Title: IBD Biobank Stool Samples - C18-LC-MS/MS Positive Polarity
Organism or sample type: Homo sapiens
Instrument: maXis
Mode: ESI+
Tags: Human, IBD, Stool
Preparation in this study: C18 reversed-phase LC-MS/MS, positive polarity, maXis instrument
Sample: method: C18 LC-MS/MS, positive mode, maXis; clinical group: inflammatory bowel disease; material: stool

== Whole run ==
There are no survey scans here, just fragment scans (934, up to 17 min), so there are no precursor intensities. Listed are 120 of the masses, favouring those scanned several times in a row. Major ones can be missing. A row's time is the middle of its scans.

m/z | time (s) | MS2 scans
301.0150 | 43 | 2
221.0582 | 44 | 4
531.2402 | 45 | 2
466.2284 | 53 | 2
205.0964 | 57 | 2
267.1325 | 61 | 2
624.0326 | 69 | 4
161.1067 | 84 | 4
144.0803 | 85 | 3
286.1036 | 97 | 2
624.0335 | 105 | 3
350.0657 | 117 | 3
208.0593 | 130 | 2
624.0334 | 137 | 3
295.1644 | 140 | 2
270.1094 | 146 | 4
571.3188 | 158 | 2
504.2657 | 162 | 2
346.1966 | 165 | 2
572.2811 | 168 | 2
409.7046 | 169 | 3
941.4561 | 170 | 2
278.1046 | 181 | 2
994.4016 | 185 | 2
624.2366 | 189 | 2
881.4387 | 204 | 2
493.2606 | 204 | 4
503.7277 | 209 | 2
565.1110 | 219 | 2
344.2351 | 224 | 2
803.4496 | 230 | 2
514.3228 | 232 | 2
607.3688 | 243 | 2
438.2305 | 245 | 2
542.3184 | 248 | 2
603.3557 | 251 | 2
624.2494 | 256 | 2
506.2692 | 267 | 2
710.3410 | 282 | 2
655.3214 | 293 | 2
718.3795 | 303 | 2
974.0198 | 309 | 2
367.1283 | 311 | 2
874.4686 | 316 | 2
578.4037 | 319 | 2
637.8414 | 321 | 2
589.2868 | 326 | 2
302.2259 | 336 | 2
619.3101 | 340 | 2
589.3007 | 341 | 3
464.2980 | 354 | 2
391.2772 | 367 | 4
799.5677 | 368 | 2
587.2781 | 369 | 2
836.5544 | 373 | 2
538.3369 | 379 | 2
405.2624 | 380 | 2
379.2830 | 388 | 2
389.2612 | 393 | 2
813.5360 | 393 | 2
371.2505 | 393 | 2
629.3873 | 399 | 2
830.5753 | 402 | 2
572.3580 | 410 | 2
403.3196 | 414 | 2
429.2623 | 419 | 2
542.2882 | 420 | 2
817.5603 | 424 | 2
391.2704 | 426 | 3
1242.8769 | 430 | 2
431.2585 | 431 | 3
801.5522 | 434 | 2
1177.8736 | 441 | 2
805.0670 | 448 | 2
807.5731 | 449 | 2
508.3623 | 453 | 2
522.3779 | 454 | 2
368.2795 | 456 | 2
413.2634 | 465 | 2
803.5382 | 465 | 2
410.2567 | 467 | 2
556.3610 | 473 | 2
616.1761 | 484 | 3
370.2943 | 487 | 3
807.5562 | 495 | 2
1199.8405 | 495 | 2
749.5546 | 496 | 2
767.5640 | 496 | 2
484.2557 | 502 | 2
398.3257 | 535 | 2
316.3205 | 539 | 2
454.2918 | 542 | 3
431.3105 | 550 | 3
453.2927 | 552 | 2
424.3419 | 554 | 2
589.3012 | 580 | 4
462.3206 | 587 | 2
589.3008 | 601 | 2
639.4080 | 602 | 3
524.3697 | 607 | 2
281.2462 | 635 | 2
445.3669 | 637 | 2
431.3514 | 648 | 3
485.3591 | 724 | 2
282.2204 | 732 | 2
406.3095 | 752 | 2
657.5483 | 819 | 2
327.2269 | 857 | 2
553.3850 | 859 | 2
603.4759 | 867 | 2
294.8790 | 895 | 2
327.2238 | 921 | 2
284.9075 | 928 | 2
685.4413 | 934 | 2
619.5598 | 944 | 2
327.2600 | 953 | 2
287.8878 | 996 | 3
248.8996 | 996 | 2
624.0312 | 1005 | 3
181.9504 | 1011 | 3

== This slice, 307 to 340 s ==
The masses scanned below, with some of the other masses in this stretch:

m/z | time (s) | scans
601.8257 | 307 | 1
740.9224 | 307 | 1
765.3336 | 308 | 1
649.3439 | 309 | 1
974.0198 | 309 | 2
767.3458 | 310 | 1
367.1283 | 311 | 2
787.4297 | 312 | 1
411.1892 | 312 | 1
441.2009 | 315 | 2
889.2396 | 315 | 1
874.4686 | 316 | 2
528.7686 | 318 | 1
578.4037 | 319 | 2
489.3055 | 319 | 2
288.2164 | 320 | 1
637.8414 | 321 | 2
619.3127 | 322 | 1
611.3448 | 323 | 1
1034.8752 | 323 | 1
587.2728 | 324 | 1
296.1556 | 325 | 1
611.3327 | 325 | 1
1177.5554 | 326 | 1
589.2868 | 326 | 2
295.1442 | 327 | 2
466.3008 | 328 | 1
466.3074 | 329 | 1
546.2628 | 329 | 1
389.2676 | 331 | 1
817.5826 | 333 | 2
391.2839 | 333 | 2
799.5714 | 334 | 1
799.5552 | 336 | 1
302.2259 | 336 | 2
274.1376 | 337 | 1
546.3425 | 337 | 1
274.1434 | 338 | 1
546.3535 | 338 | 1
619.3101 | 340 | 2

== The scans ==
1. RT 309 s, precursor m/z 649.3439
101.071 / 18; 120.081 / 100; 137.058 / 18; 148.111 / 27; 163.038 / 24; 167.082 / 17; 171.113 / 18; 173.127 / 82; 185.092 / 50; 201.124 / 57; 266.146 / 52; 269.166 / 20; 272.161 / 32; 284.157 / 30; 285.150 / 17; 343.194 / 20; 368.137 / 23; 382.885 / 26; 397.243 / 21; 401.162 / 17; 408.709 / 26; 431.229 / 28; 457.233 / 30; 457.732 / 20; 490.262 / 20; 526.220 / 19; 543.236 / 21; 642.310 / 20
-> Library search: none. No confident formula. Low-mass fragments fit 148.111 C10H14N+, 120.081 C8H10N+, 101.071 C4H9N2O+. Possible markers: 120.081 (phenylalanine immonium).

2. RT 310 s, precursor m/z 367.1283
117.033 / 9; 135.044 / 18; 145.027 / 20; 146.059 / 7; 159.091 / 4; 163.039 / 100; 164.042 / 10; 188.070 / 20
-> Level 2: N-Caffeoyltryptophan | C20H18N2O5 | [M+H]+ | C(c1c[nH]c2ccccc12)C(NC(=O)C=Cc1ccc(O)c(O)c1)C(=O)O. Belongs to Carboxylic acids and derivatives.
Peak formulas, by exact mass:
- 117.033 = C8H5O+
- 135.044 = C8H7O2+ from *C=Cc1ccc(O)c(O)c1
- 145.027 = C9H5O2+
- 146.059 = C9H8NO+
- 159.091 = C10H11N2+ tryptophan immonium
- 163.039 = C9H7O3+ caffeoyl acylium
- 188.070 = C11H10NO2+ from *C(Cc1c[nH]c2ccccc12)C(=O)O

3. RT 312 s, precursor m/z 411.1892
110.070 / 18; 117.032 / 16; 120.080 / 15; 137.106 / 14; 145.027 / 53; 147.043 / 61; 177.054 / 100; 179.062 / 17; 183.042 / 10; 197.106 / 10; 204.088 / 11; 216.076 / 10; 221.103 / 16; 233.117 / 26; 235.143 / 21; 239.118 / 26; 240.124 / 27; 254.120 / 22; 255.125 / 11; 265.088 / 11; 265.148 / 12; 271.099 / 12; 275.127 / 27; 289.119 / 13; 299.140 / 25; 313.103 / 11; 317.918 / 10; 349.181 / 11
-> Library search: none. No confident formula. Low-mass fragments fit 120.080 C8H10N+.

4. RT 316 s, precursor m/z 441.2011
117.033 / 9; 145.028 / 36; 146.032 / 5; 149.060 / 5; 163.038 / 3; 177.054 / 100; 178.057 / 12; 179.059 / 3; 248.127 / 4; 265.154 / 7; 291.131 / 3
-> [M+H]+ of C24H28N2O6. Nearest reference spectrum Diferuloyl putrescine, COc1cc(C=CC(=O)NCCCCNC(=O)C=Cc2ccc(O)c(OC)c2)ccc1O; the fit is partial, so an isomer is as likely. (Benzenoids / Phenols).
Peak formulas, by exact mass:
- 117.033 = C8H5O+
- 145.028 = C9H5O2+
- 149.060 = C9H9O2+
- 177.054 = C10H9O3+
- 248.127 = C14H18NO3+ (C10H11NO3 lost)
- 265.154 = C14H21N2O3+ (C10H8O3 lost)

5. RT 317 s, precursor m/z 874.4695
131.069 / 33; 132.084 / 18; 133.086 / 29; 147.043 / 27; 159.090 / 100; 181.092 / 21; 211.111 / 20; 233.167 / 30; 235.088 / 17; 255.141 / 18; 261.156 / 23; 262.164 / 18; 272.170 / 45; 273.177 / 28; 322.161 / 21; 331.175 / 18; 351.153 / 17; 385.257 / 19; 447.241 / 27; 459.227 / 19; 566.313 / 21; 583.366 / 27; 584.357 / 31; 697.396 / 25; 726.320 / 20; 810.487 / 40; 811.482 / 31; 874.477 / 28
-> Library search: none. No confident formula. Low-mass fragments fit 159.090 C10H11N2+, 133.086 C6H13O3+. Possible markers: 159.090 (tryptophan immonium), 133.086 (polyethylene glycol unit).

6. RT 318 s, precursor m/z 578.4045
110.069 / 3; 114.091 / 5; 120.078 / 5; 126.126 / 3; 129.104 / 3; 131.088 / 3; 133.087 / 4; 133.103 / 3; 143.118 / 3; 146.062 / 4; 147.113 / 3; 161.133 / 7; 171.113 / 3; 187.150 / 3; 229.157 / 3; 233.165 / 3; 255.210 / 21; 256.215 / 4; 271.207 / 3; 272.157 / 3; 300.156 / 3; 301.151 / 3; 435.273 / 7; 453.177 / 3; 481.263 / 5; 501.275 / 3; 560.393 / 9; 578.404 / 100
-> Best ion formula, uncertain: C33H56NO7+.

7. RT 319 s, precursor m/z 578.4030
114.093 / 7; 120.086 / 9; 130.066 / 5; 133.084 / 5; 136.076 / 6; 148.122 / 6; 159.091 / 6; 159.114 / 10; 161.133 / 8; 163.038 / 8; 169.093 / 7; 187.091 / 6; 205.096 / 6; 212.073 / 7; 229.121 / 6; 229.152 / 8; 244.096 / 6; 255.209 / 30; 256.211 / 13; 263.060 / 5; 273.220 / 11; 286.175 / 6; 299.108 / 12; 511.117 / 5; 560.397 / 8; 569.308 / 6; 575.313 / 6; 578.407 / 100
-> Best ion formula, uncertain: C33H56NO7+. A better scan would help confirm this.

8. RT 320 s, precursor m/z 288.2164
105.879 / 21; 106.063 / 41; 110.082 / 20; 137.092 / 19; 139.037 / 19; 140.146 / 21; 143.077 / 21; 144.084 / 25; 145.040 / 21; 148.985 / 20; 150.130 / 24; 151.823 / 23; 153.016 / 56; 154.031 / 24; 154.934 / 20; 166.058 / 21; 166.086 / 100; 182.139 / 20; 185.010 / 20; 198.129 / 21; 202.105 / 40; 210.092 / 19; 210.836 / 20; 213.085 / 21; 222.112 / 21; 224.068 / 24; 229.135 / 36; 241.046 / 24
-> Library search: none. No confident formula.

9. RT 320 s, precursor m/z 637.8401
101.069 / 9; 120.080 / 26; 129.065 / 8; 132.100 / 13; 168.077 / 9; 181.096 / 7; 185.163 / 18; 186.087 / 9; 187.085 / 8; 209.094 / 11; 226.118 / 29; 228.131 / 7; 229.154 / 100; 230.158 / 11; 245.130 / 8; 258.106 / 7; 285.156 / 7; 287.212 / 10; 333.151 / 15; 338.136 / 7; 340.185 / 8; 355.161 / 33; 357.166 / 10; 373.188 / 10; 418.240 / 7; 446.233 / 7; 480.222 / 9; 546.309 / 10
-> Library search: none. No confident formula. Low-mass fragments fit 129.065 C5H9N2O2+, 120.080 C8H10N+. Possible markers: 120.080 (phenylalanine immonium).

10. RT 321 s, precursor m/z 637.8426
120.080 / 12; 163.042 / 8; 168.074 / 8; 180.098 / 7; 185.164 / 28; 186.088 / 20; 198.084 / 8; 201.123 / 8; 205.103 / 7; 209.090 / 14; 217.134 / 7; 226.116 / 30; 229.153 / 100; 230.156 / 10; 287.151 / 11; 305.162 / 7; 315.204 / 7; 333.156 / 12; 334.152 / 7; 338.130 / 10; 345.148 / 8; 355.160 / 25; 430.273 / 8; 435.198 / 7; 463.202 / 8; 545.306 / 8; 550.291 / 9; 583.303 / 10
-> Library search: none. No confident formula. Low-mass fragments fit 120.080 C8H10N+.

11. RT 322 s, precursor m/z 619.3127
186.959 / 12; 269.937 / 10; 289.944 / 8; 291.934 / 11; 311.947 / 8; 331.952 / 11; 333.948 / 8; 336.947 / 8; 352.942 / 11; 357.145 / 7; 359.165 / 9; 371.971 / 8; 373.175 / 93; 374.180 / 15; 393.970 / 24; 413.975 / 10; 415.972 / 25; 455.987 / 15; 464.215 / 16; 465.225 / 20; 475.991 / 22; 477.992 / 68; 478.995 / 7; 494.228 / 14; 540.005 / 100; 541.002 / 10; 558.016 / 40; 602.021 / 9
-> C34H43N4O7+; most likely C34H42N4O7 as [M+H]+. No structure assigned. Much of the strong signal is not assigned to this ion.

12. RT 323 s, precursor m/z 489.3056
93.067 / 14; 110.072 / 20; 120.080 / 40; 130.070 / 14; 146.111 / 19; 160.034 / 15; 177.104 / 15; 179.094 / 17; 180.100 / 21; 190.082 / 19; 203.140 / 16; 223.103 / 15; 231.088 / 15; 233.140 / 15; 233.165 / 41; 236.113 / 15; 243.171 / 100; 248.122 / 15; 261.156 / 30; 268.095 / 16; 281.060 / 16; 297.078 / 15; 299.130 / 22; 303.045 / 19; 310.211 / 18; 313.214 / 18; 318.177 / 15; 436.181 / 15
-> C26H41N4O5+; most likely C26H40N4O5 as [M+H]+. No structure assigned. Confidence 0.83. Class: Polypeptides. A better scan would help confirm this.
Peak formulas, by exact mass:
- 120.080 = C8H10N+
- 160.034 = C4H6N3O4+
- 179.094 = C10H13NO2+•
- 190.082 = C6H12N3O4+
- 203.140 = C12H17N3+•
- 223.103 = C6H15N4O5+
- 233.165 = C14H21N2O+
- 236.113 = C12H16N2O3+•
- 243.171 = C12H23N2O3+
- 248.122 = C9H18N3O5+
- 268.095 = C16H14NO3+
- 310.211 = C16H28N3O3+ (C10H13NO2 lost)
- 313.214 = C21H29O2+ (C5H12N4O3 lost)
Possible structures for C26H40N4O5 [M+H]+ (probability):
- COC(=O)C(CC(C)C)NC(=O)C1CCCN1C(=O)C(Cc1ccccc1)NC(=O)C(N)C(C)C (in silico) (0.14)
- not listed (0.86)

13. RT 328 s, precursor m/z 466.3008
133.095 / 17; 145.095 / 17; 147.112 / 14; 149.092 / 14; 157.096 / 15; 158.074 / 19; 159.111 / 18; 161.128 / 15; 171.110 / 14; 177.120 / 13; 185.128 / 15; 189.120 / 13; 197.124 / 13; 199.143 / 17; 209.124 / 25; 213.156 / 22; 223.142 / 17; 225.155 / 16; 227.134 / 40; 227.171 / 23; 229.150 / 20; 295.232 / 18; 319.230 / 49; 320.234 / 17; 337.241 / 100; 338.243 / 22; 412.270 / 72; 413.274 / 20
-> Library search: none. No confident formula. Neutral losses: 3 H2O to 412.270. Low-mass fragments fit 147.112 C6H15N2O2+.

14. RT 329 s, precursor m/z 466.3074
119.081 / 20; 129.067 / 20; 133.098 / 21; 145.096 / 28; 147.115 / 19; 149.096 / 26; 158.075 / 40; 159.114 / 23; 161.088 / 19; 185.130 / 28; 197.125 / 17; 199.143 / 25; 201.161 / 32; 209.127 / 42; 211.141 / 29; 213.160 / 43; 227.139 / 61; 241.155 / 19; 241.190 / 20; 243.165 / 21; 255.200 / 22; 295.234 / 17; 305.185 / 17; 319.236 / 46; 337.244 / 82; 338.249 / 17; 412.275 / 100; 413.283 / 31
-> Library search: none. No confident formula. Neutral losses: 3 H2O to 412.275. Low-mass fragments fit 149.096 C10H13O+, 145.096 C6H13N2O2+, 119.081 C4H11N2O2+.

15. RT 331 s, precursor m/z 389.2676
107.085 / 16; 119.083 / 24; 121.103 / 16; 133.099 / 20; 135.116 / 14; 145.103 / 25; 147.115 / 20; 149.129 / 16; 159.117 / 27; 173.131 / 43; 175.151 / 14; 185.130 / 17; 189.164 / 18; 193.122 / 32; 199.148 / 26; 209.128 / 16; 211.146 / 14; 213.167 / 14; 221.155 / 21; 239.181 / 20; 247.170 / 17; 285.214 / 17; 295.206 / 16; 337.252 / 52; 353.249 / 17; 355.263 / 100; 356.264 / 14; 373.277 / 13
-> The ion is C24H37O4+.

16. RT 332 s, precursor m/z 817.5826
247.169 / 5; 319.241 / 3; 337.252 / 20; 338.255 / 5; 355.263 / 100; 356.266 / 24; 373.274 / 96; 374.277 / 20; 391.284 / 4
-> The ion is C48H81O10+. Confidence 1.00. Class: Steroids and steroid derivatives.
Peak formulas, by exact mass:
- 247.169 = C16H23O2+
- 337.252 = C24H33O+
- 355.263 = C24H35O2+
- 373.274 = C24H37O3+
- 391.284 = C24H39O4+

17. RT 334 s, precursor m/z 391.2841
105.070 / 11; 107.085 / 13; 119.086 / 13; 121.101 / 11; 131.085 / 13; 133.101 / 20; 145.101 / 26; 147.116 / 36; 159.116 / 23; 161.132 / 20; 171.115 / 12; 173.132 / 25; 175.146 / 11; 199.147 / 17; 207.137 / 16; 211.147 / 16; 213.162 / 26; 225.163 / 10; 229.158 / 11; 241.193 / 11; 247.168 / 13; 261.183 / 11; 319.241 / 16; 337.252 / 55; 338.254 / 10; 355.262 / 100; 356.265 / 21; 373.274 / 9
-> C24H40O5, seen as [M+H-H2O]+. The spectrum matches cholic acid, CC(CCC(=O)O)C1CCC2C3C(O)CC4CC(O)CCC4(C)C3CC(O)C12C (MSI level 2). Alternative with the same formula: Muricholic acid (CC(CCC(=O)O)C1CCC2C3C(O)C(O)C4CC(O)CCC4(C)C3CCC12C). (Lipids and lipid-like molecules > Steroids and steroid derivatives).
Peak formulas, by exact mass:
- 105.070 = C8H9+
- 107.085 = C8H11+
- 119.086 = C9H11+
- 121.101 = C9H13+
- 131.085 = C10H11+
- 133.101 = C10H13+
- 145.101 = C11H13+
- 147.116 = C11H15+
- 159.116 = C12H15+
- 161.132 = C12H17+
- 171.115 = C13H15+
- 173.132 = C13H17+
- 175.146 = C13H19+
- 199.147 = C15H19+ (C9H20O4 lost)
- 207.137 = C13H19O2+ (C11H20O2 lost)
- 211.147 = C16H19+
- 213.162 = C16H21+ (C8H18O4 lost)
- 229.158 = C16H21O+ (C8H18O3 lost)
- 241.193 = C18H25+ (C6H14O4 lost)
- 247.168 = C16H23O2+ (C8H16O2 lost)
- 261.183 = C17H25O2+ (C7H14O2 lost)
- 319.241 = C24H31+
- 337.252 = C24H33O+ (3 H2O lost)
- 355.262 = C24H35O2+ (2 H2O lost)
- 373.274 = C24H37O3+ (H2O lost)

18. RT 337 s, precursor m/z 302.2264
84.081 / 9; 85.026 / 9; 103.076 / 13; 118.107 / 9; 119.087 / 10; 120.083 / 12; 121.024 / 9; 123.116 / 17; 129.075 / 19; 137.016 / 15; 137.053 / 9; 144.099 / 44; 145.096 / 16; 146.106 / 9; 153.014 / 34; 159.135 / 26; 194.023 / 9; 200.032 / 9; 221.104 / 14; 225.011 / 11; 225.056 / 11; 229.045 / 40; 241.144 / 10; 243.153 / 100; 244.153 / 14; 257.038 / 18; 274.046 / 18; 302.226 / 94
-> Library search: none. No confident formula. Neutral losses: C3H9N to 243.153. Low-mass fragments fit 123.116 C9H15+, 84.081 C5H10N+.

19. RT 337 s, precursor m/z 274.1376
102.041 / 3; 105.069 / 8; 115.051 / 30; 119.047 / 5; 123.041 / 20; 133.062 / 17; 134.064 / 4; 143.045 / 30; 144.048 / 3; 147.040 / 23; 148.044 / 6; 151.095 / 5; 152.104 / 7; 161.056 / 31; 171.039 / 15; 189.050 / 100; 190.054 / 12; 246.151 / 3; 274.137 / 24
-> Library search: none. No confident formula. Low-mass fragments fit 171.039 C6H7N2O4+, 105.069 C8H9+.

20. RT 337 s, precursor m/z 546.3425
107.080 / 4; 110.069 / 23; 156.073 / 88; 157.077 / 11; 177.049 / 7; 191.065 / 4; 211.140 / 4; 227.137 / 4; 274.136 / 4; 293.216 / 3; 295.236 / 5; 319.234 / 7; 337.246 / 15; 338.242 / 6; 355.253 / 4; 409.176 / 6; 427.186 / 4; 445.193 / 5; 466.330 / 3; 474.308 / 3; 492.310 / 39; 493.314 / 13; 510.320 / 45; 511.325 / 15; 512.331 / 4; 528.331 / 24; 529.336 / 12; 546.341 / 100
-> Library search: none. No confident formula. Neutral losses: H2O to 528.331, 2 H2O to 510.320, 3 H2O to 492.310.

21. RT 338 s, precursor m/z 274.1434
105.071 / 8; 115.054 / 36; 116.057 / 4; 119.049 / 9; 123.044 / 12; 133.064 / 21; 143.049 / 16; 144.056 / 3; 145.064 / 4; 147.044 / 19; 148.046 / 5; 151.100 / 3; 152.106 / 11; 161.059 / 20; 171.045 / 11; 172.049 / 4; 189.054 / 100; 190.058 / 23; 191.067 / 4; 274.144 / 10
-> Tentatively O=C(C=CC=Cc1ccc(O)c(O)c1)N1CCCCC1 (C16H19NO3, [M+H]+). Confidence 0.64.
Peak formulas, by exact mass:
- 115.054 = C9H7+ (C7H13NO3 lost)
- 119.049 = C8H7O+ (C8H13NO2 lost)
- 123.044 = C7H7O2+ (C9H13NO lost)
- 133.064 = C9H9O+ (C7H11NO2 lost)
- 143.049 = C10H7O+ (C6H13NO2 lost)
- 145.064 = C10H9O+ (C6H11NO2 lost)
- 147.044 = C9H7O2+ (C7H13NO lost)
- 152.106 = C9H14NO+ (C7H6O2 lost)
- 161.059 = C10H9O2+ (C6H11NO lost)
- 189.054 = C11H9O3+ (C5H11N lost)
- 274.144 = precursor
Possible structures for C16H19NO3 [M+H]+ (probability):
- O=C(C=CC=Cc1ccc(O)c(O)c1)N1CCCCC1 (0.64)
- O=C(C=CC=Cc1cccc(O)c1O)N1CCCCC1 (in silico) (0.03)
- not listed (0.33)

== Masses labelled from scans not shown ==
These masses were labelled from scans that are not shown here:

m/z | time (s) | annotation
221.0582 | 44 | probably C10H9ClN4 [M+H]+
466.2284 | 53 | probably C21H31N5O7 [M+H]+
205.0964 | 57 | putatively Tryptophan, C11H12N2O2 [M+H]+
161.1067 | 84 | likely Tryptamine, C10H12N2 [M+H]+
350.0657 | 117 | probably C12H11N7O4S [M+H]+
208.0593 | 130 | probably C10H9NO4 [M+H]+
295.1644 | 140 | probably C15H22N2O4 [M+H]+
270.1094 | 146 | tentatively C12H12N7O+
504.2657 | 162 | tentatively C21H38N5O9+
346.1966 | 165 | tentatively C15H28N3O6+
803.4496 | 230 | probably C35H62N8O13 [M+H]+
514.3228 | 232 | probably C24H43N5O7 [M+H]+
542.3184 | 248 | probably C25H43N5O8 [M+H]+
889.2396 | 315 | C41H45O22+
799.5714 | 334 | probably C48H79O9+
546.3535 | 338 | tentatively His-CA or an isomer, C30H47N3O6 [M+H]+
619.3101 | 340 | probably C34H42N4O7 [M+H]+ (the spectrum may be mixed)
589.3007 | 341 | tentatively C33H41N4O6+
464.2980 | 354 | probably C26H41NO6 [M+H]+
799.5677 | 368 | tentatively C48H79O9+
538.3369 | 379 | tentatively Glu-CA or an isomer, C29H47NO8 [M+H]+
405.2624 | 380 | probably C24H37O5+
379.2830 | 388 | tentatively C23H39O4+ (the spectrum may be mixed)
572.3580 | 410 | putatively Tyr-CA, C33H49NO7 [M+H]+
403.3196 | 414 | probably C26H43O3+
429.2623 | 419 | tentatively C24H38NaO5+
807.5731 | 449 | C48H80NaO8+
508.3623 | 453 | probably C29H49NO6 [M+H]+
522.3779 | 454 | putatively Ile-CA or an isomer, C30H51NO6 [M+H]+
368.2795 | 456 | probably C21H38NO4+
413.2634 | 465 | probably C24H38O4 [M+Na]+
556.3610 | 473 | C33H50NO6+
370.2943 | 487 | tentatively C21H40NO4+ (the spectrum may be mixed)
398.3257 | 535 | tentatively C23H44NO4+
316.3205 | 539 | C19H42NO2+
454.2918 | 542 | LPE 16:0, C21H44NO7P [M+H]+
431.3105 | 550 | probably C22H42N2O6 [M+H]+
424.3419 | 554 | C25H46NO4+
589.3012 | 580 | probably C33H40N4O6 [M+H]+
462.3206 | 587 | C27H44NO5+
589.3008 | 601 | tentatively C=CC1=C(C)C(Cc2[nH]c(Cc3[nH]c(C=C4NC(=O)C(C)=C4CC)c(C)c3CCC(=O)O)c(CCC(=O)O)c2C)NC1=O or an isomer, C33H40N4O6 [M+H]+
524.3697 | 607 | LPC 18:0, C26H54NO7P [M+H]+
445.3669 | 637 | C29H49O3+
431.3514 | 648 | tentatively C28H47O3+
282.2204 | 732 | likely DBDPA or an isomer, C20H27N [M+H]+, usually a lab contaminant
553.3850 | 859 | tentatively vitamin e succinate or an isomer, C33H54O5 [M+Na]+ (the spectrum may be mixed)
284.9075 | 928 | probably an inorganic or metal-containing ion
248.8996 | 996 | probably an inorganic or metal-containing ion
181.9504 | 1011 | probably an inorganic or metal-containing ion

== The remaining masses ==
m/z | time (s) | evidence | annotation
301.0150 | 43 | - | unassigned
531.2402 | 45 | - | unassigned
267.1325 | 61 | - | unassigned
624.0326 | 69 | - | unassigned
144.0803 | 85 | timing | probably [M+H-NH3]+ of the molecule that gives 161.1067 (likely Tryptamine)
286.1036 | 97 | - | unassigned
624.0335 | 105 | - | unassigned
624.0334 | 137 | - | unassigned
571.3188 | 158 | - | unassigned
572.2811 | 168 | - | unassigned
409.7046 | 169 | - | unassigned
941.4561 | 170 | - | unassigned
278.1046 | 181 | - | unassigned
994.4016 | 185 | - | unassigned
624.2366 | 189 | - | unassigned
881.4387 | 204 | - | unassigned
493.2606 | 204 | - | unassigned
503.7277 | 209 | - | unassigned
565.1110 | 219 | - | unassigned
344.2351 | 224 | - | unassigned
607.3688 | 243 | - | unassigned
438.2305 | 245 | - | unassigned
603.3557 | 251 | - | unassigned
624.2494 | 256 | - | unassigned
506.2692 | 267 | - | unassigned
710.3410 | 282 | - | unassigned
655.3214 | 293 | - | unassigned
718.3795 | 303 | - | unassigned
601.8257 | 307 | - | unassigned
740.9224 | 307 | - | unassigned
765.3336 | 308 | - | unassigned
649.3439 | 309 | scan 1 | unassigned
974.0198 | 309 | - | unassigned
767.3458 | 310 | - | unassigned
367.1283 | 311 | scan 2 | putatively N-Caffeoyltryptophan, C20H18N2O5 [M+H]+
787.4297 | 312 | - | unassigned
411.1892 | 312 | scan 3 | unassigned
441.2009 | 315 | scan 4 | tentatively Diferuloyl putrescine or an isomer, C24H28N2O6 [M+H]+
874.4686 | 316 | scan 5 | unassigned
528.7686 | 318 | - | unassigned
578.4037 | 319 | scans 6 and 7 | tentatively C33H56NO7+
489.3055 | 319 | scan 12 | probably C26H40N4O5 [M+H]+
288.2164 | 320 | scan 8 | unassigned
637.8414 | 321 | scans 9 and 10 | unassigned
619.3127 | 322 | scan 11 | probably C34H42N4O7 [M+H]+ (the spectrum may be mixed)
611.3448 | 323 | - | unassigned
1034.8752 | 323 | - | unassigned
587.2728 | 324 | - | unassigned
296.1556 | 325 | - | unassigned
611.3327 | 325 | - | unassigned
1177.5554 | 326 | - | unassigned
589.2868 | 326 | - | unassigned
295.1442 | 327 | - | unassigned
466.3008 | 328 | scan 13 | unassigned
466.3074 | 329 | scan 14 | unassigned
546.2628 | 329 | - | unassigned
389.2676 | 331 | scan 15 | probably C24H37O4+
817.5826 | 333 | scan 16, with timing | probably [2M+H]+ of the molecule that gives 391.2839 (putatively cholic acid or an isomer)
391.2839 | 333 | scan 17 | putatively cholic acid or an isomer, C24H40O5 [M+H-H2O]+
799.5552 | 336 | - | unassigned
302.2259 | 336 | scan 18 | unassigned
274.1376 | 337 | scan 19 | unassigned
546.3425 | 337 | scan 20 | unassigned
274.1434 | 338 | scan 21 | tentatively O=C(C=CC=Cc1ccc(O)c(O)c1)N1CCCCC1, C16H19NO3 [M+H]+
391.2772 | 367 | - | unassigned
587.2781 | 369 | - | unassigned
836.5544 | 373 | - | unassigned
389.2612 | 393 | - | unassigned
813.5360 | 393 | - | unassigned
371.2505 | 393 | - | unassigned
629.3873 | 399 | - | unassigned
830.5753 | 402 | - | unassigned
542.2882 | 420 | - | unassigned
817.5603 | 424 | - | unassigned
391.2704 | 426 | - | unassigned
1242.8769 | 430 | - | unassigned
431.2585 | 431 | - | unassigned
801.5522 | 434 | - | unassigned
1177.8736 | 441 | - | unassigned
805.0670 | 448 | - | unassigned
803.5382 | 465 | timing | probably [2M+Na]+ of the molecule that gives 413.2634 (C24H38O4)
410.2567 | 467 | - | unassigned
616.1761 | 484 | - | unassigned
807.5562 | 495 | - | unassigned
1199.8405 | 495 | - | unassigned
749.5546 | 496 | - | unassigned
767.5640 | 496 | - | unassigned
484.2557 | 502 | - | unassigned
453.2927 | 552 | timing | probably [M+Na]+ of the molecule that gives 431.3105 (C22H42N2O6)
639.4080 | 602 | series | likely a PEG-type polymer or detergent, one of a series 44.026 Da apart in neutral mass
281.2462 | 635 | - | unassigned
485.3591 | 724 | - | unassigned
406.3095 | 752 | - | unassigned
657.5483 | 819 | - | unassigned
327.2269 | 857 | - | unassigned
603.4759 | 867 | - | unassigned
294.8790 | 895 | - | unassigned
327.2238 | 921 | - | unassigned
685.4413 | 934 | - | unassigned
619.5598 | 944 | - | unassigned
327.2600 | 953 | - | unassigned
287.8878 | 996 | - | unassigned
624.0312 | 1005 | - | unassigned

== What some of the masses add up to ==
- At 84 s, 2 masses probably come from one molecule, likely Tryptamine (C10H12N2): 161.1067 [M+H]+ and 144.0803 [M+H-NH3]+.
- At 333 s, 2 masses probably come from one molecule, putatively cholic acid or an isomer (C24H40O5): 391.2839 [M+H-H2O]+ and 817.5826 [2M+H]+.
- At 465 s, 2 masses probably come from one molecule, C24H38O4: 413.2634 [M+Na]+ and 803.5382 [2M+Na]+.
- At 550 s, 2 masses probably come from one molecule, C22H42N2O6: 431.3105 [M+H]+ and 453.2927 [M+Na]+.